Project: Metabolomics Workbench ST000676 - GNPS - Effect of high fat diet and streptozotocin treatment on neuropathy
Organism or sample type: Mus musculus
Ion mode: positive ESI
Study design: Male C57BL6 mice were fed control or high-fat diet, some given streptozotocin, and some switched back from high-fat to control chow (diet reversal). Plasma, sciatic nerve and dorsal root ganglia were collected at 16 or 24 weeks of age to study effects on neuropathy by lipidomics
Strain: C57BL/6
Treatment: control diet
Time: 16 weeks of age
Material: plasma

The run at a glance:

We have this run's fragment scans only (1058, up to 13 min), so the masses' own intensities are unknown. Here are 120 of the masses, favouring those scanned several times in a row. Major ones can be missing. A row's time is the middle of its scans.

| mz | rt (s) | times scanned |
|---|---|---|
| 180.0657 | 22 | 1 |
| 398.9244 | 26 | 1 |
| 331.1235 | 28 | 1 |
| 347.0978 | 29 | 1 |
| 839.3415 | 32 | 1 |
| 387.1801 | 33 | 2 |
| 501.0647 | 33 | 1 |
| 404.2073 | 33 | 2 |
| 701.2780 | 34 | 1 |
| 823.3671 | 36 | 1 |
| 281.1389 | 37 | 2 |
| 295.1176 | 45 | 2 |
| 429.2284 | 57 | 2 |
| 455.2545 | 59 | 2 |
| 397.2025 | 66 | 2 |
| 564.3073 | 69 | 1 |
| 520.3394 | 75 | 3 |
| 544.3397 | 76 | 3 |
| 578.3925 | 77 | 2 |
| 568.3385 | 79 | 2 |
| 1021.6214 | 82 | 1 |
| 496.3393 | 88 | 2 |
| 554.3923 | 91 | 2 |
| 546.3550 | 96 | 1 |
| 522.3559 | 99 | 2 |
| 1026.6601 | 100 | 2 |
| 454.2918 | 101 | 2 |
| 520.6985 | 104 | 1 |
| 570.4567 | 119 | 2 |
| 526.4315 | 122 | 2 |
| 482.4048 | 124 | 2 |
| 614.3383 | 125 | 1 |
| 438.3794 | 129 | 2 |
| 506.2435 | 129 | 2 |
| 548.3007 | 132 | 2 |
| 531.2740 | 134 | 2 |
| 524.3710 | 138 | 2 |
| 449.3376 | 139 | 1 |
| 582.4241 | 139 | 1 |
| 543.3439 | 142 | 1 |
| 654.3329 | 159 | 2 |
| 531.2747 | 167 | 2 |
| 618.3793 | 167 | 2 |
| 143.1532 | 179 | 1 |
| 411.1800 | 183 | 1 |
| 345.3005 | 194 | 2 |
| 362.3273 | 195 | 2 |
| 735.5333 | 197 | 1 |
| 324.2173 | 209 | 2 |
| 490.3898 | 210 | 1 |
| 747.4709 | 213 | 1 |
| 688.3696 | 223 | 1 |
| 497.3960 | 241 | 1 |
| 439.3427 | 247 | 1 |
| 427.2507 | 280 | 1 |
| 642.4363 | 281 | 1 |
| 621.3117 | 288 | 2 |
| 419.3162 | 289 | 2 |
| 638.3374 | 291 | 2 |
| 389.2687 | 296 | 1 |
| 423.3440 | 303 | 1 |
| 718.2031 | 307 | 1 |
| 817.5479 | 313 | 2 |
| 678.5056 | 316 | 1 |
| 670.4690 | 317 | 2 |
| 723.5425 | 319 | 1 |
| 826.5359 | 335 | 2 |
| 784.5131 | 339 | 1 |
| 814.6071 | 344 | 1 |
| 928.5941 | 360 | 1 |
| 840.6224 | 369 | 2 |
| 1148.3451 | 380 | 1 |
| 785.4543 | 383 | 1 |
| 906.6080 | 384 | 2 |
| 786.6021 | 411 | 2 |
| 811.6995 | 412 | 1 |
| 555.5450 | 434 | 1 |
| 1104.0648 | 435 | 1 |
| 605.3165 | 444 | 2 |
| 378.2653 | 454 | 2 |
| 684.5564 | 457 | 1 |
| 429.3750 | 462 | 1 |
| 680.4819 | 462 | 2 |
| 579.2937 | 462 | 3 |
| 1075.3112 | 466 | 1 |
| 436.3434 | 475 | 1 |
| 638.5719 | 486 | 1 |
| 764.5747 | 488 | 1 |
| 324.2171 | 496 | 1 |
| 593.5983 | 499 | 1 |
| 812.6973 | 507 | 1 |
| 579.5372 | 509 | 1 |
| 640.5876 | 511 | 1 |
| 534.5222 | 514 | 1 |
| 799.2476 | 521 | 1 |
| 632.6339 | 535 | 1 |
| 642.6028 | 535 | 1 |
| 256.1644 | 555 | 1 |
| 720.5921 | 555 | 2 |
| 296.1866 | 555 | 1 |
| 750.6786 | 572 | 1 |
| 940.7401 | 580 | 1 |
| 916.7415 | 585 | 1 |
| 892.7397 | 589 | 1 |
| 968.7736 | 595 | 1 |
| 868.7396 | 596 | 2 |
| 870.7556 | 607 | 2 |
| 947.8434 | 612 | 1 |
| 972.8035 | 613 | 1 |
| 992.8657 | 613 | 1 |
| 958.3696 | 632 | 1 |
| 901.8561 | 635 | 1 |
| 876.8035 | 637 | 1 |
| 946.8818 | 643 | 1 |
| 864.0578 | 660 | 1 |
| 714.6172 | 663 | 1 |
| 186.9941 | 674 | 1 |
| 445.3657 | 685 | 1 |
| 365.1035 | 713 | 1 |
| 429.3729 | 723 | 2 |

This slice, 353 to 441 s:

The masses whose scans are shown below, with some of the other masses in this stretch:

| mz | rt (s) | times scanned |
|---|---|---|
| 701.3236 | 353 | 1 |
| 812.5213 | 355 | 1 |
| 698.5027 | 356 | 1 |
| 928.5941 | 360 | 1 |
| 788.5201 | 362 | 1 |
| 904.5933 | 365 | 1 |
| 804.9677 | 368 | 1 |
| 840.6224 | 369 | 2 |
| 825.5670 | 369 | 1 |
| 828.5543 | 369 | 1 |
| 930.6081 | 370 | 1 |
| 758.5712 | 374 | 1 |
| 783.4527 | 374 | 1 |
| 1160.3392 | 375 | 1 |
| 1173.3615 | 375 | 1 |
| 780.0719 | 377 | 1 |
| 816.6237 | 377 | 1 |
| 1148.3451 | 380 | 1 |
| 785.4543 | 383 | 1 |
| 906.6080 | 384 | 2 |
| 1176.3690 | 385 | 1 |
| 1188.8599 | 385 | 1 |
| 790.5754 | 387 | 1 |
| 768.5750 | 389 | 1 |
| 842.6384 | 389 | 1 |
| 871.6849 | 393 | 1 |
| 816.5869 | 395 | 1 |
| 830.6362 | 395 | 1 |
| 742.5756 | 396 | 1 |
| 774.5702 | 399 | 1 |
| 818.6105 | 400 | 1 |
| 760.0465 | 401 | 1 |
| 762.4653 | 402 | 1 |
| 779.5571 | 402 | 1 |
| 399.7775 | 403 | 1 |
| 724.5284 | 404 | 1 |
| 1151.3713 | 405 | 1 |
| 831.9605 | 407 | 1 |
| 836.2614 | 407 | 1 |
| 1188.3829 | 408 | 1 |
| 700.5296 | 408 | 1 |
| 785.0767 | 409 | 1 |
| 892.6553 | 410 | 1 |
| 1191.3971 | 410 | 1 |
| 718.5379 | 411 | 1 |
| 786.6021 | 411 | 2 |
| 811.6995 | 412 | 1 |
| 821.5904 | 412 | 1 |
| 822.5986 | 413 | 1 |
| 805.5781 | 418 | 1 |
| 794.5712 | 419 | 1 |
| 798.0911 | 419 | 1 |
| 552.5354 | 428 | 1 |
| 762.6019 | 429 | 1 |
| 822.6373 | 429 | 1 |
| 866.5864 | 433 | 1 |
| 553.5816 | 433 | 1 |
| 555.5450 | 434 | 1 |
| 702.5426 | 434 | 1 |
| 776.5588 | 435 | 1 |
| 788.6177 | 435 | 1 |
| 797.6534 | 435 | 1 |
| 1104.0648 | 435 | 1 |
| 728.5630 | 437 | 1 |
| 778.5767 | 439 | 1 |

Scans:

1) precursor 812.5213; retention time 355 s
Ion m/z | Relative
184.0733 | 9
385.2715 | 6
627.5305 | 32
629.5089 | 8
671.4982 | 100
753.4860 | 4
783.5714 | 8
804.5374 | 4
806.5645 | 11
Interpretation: Best ion formula, uncertain: C47H75NO8P+. (p = 0.61).
Peak formulas, by exact mass:
- 753.4860 C45H70O7P+ loss of C2H5NO
- 385.2715 C18H42O6P+
- 184.0733 C5H15NO4P+

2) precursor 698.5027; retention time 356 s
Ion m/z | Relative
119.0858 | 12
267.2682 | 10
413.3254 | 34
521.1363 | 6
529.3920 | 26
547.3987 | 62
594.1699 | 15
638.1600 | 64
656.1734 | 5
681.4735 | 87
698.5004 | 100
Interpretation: Best ion formula, uncertain: C42H68NO7+. (p = 0.64).
Peak formulas, by exact mass:
- 698.5004 C42H68NO7+ precursor
- 681.4735 C42H65O7+ loss of NH3
- 547.3987 C33H55O6+ loss of C9H13NO
- 529.3920 C33H53O5+ loss of C9H15NO2
- 413.3254 C24H45O5+
- 267.2682 C18H35O+
- 119.0858 C9H11+
Ranked candidates for C42H64O7 [M+NH4]+:
- CCCCCCCCCCCCCCCCCC(=O)OCC(O)C1OC(c2ccc(C)c(C)c2)OC2COC(c3ccc(C)c(C)c3)OC21 (0.22)
- none of these (0.78)

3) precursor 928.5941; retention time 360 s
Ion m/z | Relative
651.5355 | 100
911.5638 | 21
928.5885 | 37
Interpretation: A weak lead: PI 40:6, C49H83O13P, [M+NH4]+. (p = 0.58).
Peak formulas, by exact mass:
- 928.5885 C49H87NO13P+ precursor
- 911.5638 C49H84O13P+ loss of NH3

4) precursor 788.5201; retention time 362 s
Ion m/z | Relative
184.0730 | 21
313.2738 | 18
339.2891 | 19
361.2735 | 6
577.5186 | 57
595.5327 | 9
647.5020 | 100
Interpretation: Best ion formula, uncertain: C45H75NO8P+. (p = 0.88). Class: Glycerophospholipids. This scan alone may not settle the call.
Peak formulas, by exact mass:
- 577.5186 C37H69O4+
- 361.2735 C23H37O3+
- 339.2891 C21H39O3+
- 313.2738 C19H37O3+
- 184.0730 C5H15NO4P+

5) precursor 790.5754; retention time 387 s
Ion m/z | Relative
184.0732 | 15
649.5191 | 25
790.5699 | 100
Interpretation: Probably PC O-38:7, C46H80NO7P, as [M+H]+. (p = 0.85).
Peak formulas, by exact mass:
- 790.5699 C46H81NO7P+ precursor
- 184.0732 C5H15NO4P+

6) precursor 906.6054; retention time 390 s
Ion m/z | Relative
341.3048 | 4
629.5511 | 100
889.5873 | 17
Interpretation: A weak lead: PI 38:3, C47H85O13P, [M+NH4]+. (p = 0.50).
Peak formulas, by exact mass:
- 629.5511 C41H73O4+
- 341.3048 C21H41O3+

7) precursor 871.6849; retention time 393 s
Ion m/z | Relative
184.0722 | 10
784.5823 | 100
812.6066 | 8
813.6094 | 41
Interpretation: Best ion formula, uncertain: C49H96N2O8P+.
Peak formulas, by exact mass:
- 813.6094 C45H86N2O8P+ loss of C4H10
- 784.5823 C44H83NO8P+ loss of C5H13N

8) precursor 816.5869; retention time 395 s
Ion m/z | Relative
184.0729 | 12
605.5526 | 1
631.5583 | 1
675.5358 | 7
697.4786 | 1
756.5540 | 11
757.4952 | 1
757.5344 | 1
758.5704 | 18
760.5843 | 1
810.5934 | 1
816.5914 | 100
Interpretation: Best ion formula, uncertain: C46H84NNaO7P+. This scan alone may not settle the call.

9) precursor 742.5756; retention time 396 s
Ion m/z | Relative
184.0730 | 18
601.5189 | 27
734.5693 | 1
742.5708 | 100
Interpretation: Probably PC O-34:3, C42H80NO7P, as [M+H]+. (p = 0.82).
Peak formulas, by exact mass:
- 742.5708 C42H81NO7P+ precursor
- 601.5189 C39H69O4+
- 184.0730 C5H15NO4P+

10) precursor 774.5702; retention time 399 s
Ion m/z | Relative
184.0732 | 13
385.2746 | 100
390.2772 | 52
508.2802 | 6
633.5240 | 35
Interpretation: A weak lead: PS O-36:2, C42H80NO9P, [M+H]+. (p = 0.65).
Peak formulas, by exact mass:
- 633.5240 C36H74O6P+ loss of C6H7NO3
- 385.2746 C25H37O3+
- 184.0732 C5H15NO4P+

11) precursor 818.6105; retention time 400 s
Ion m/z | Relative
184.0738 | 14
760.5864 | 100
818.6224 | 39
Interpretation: Best ion formula, uncertain: C48H85NO7P+. This scan alone may not settle the call. Some main peaks are unassigned, so the spectrum may be mixed.

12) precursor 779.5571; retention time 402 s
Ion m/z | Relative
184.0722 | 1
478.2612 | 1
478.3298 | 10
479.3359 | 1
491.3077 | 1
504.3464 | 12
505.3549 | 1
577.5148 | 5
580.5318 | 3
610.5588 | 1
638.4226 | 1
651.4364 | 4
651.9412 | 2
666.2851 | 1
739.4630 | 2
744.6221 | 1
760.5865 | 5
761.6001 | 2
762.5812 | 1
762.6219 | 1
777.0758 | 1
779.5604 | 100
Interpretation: Best ion formula, uncertain: C43H81NaO8P+. This ion alone may not settle the call.

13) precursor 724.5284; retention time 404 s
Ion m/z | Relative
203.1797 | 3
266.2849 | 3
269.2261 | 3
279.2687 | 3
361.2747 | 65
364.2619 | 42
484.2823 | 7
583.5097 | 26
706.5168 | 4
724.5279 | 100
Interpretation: A weak lead: PE O-36:5, C41H74NO7P, [M+H]+. (p = 0.59).
Peak formulas, by exact mass:
- 724.5279 C41H75NO7P+ precursor
- 706.5168 C41H73NO6P+ loss of H2O
- 583.5097 C39H67O3+ loss of C2H8NO4P
- 484.2823 C25H43NO6P+
- 361.2747 C23H37O3+
- 279.2687 C19H35O+
- 269.2261 C20H29+
- 266.2849 C18H36N+
- 203.1797 C15H23+

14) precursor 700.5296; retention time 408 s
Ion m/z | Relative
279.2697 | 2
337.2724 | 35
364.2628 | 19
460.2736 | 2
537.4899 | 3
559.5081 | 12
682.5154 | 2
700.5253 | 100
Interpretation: A weak lead: PE O-34:3, C39H74NO7P, [M+H]+. (p = 0.57).
Peak formulas, by exact mass:
- 700.5253 C39H75NO7P+ precursor
- 682.5154 C39H73NO6P+ loss of H2O
- 559.5081 C37H67O3+ loss of C2H8NO4P
- 537.4899 C34H65O4+ loss of C5H10NO3P
- 337.2724 C21H37O3+
- 279.2697 C19H35O+

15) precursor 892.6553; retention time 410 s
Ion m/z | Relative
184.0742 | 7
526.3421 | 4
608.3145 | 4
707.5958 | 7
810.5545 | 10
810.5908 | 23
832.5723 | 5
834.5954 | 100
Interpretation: Best ion formula, uncertain: C48H94NO11S+. This scan alone may not settle the call.

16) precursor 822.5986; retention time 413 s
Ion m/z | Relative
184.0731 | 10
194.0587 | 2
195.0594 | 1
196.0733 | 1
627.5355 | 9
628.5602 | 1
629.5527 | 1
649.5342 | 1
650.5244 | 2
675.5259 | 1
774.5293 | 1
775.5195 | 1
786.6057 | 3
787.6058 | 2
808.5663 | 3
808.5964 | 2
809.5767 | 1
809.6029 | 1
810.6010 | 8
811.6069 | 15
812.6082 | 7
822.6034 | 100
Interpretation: Best ion formula, uncertain: C47H85NO8P+.

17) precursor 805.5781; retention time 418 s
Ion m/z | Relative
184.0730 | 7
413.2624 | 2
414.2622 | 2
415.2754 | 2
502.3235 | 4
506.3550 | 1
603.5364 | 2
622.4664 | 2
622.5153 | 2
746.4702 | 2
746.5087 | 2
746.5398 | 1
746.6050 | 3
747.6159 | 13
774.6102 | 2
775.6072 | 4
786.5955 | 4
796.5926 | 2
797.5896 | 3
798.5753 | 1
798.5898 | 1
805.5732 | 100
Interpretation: Best ion formula, uncertain: C43H83NO10P+. What was isolated is the M+1 isotope of that ion.

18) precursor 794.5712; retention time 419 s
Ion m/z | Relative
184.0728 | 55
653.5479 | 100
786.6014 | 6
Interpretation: The ion is C45H81NO8P+.

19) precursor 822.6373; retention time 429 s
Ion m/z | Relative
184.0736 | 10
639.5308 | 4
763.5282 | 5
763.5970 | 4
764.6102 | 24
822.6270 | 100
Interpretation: Probably PC O-40:5, C48H88NO7P, as [M+H]+. (p = 0.77).
Peak formulas, by exact mass:
- 764.6102 C46H85O6P+•
- 763.5970 C46H84O6P+ loss of C2H5NO
- 639.5308 C35H76O7P+ loss of C13H13N
- 184.0736 C5H15NO4P+

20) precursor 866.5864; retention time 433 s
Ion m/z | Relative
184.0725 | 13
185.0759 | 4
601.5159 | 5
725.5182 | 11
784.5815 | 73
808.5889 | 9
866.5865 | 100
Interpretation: Probably PS 40:2, C46H86NO10P, as [M+Na]+. This ion alone may not settle the call. (p = 0.70).
Peak formulas, by exact mass:
- 866.5865 C46H86NNaO10P+ precursor
- 601.5159 C37H70NaO4+

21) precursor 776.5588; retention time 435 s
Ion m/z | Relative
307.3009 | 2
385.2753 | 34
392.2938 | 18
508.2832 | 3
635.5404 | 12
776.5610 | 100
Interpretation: A weak lead: PE O-40:7, C45H78NO7P, [M+H]+. (p = 0.51).
Peak formulas, by exact mass:
- 776.5610 C45H79NO7P+ precursor
- 635.5404 C43H71O3+ loss of C2H8NO4P
- 508.2832 C27H43NO6P+
- 385.2753 C25H37O3+
- 307.3009 C21H39O+

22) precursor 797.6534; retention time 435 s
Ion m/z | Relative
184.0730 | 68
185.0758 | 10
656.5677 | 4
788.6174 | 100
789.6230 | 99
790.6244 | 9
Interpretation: Formula only (level 4): ion C46H90N2O6P+; adduct uncertain.
Peak formulas, by exact mass:
- 184.0730 C5H15NO4P+

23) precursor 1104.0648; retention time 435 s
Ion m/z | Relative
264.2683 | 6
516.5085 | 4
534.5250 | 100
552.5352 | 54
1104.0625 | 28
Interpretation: Best ion formula, uncertain: C70H139N2O6+. Some main peaks are unassigned, so the spectrum may be mixed.

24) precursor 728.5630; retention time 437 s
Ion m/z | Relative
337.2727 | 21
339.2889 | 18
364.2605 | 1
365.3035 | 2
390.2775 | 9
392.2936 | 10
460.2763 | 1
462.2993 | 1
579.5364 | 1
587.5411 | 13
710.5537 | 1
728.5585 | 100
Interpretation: Lipid PE O-36:3 (C41H78NO7P, [M+H]+); chains and positions are not fixed. (p = 0.95).
Peak formulas, by exact mass:
- 728.5585 C41H79NO7P+ precursor
- 587.5411 C39H71O3+ loss of C2H8NO4P
- 579.5364 C37H71O4+ loss of C4H8NO3P
- 462.2993 C23H45NO6P+
- 365.3035 C23H41O3+
- 364.2605 C18H39NO4P+
- 339.2889 C21H39O3+
- 337.2727 C21H37O3+

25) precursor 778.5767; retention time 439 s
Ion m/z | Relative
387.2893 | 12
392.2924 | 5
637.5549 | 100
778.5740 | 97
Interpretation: The ion is C45H81NO7P+. (p = 0.97). Class: Glycerophospholipids.
Peak formulas, by exact mass:
- 778.5740 C45H81NO7P+ precursor
- 637.5549 C43H73O3+ loss of C2H8NO4P
- 392.2924 C20H43NO4P+
- 387.2893 C25H39O3+

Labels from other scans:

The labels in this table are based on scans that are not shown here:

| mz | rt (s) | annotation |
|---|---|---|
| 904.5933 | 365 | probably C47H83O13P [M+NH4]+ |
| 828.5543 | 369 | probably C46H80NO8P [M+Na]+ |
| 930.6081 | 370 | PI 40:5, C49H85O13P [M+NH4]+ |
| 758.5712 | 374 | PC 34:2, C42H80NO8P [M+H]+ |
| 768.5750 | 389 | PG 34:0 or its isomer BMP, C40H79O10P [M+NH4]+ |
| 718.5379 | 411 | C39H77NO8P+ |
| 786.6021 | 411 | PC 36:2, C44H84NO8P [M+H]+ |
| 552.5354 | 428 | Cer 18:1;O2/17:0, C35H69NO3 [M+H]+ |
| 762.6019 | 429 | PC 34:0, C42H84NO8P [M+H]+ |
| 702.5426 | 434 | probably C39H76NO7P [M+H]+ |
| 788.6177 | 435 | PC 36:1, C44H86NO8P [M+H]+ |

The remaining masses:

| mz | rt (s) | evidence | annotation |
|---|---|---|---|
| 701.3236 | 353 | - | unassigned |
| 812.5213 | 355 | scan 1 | tentatively C47H75NO8P+ |
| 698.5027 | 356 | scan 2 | tentatively C42H68NO7+ |
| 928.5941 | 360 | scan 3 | tentatively PI 40:6, C49H83O13P [M+NH4]+ |
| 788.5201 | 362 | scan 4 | tentatively C45H75NO8P+ |
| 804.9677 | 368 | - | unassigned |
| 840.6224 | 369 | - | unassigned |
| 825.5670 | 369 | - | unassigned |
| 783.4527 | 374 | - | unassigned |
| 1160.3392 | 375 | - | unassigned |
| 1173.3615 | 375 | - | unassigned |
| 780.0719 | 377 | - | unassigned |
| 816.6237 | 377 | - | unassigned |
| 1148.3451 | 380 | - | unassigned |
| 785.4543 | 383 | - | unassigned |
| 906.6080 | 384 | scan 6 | tentatively PI 38:3, C47H85O13P [M+NH4]+ |
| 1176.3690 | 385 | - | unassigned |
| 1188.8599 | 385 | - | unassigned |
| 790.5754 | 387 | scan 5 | likely PC O-38:7, C46H80NO7P [M+H]+ |
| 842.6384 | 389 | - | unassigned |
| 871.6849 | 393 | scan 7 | tentatively C49H96N2O8P+ |
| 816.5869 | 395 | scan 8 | tentatively C46H84NNaO7P+ |
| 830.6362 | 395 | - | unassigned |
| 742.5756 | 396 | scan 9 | likely PC O-34:3, C42H80NO7P [M+H]+ |
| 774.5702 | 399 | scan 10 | tentatively PS O-36:2, C42H80NO9P [M+H]+ |
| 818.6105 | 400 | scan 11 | tentatively C48H85NO7P+ (the spectrum may be mixed) |
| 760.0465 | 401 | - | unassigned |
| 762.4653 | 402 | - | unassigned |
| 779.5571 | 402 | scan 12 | tentatively C43H81NaO8P+ |
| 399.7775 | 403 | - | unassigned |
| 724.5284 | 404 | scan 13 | tentatively PE O-36:5, C41H74NO7P [M+H]+ |
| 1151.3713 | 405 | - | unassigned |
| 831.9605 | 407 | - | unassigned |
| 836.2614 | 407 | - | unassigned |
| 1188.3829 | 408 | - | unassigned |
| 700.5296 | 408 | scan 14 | tentatively PE O-34:3, C39H74NO7P [M+H]+ |
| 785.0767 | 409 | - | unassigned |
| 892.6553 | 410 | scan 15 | tentatively C48H94NO11S+ |
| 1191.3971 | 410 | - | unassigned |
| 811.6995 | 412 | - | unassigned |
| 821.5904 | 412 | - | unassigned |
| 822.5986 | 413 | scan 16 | tentatively C47H85NO8P+ |
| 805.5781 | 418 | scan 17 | perhaps an isotope peak of C43H83NO10P+ |
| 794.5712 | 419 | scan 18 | probably C45H81NO8P+ |
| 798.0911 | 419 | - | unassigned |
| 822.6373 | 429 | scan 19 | likely PC O-40:5, C48H88NO7P [M+H]+ |
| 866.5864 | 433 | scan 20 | likely PS 40:2, C46H86NO10P [M+Na]+ |
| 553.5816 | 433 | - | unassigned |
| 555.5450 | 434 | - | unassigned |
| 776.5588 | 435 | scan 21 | tentatively PE O-40:7, C45H78NO7P [M+H]+ |
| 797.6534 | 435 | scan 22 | C46H90N2O6P+ |
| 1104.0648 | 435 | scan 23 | tentatively C70H139N2O6+ (the spectrum may be mixed) |
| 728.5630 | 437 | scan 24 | PE O-36:3, C41H78NO7P [M+H]+ |
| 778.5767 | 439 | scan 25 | C45H81NO7P+ |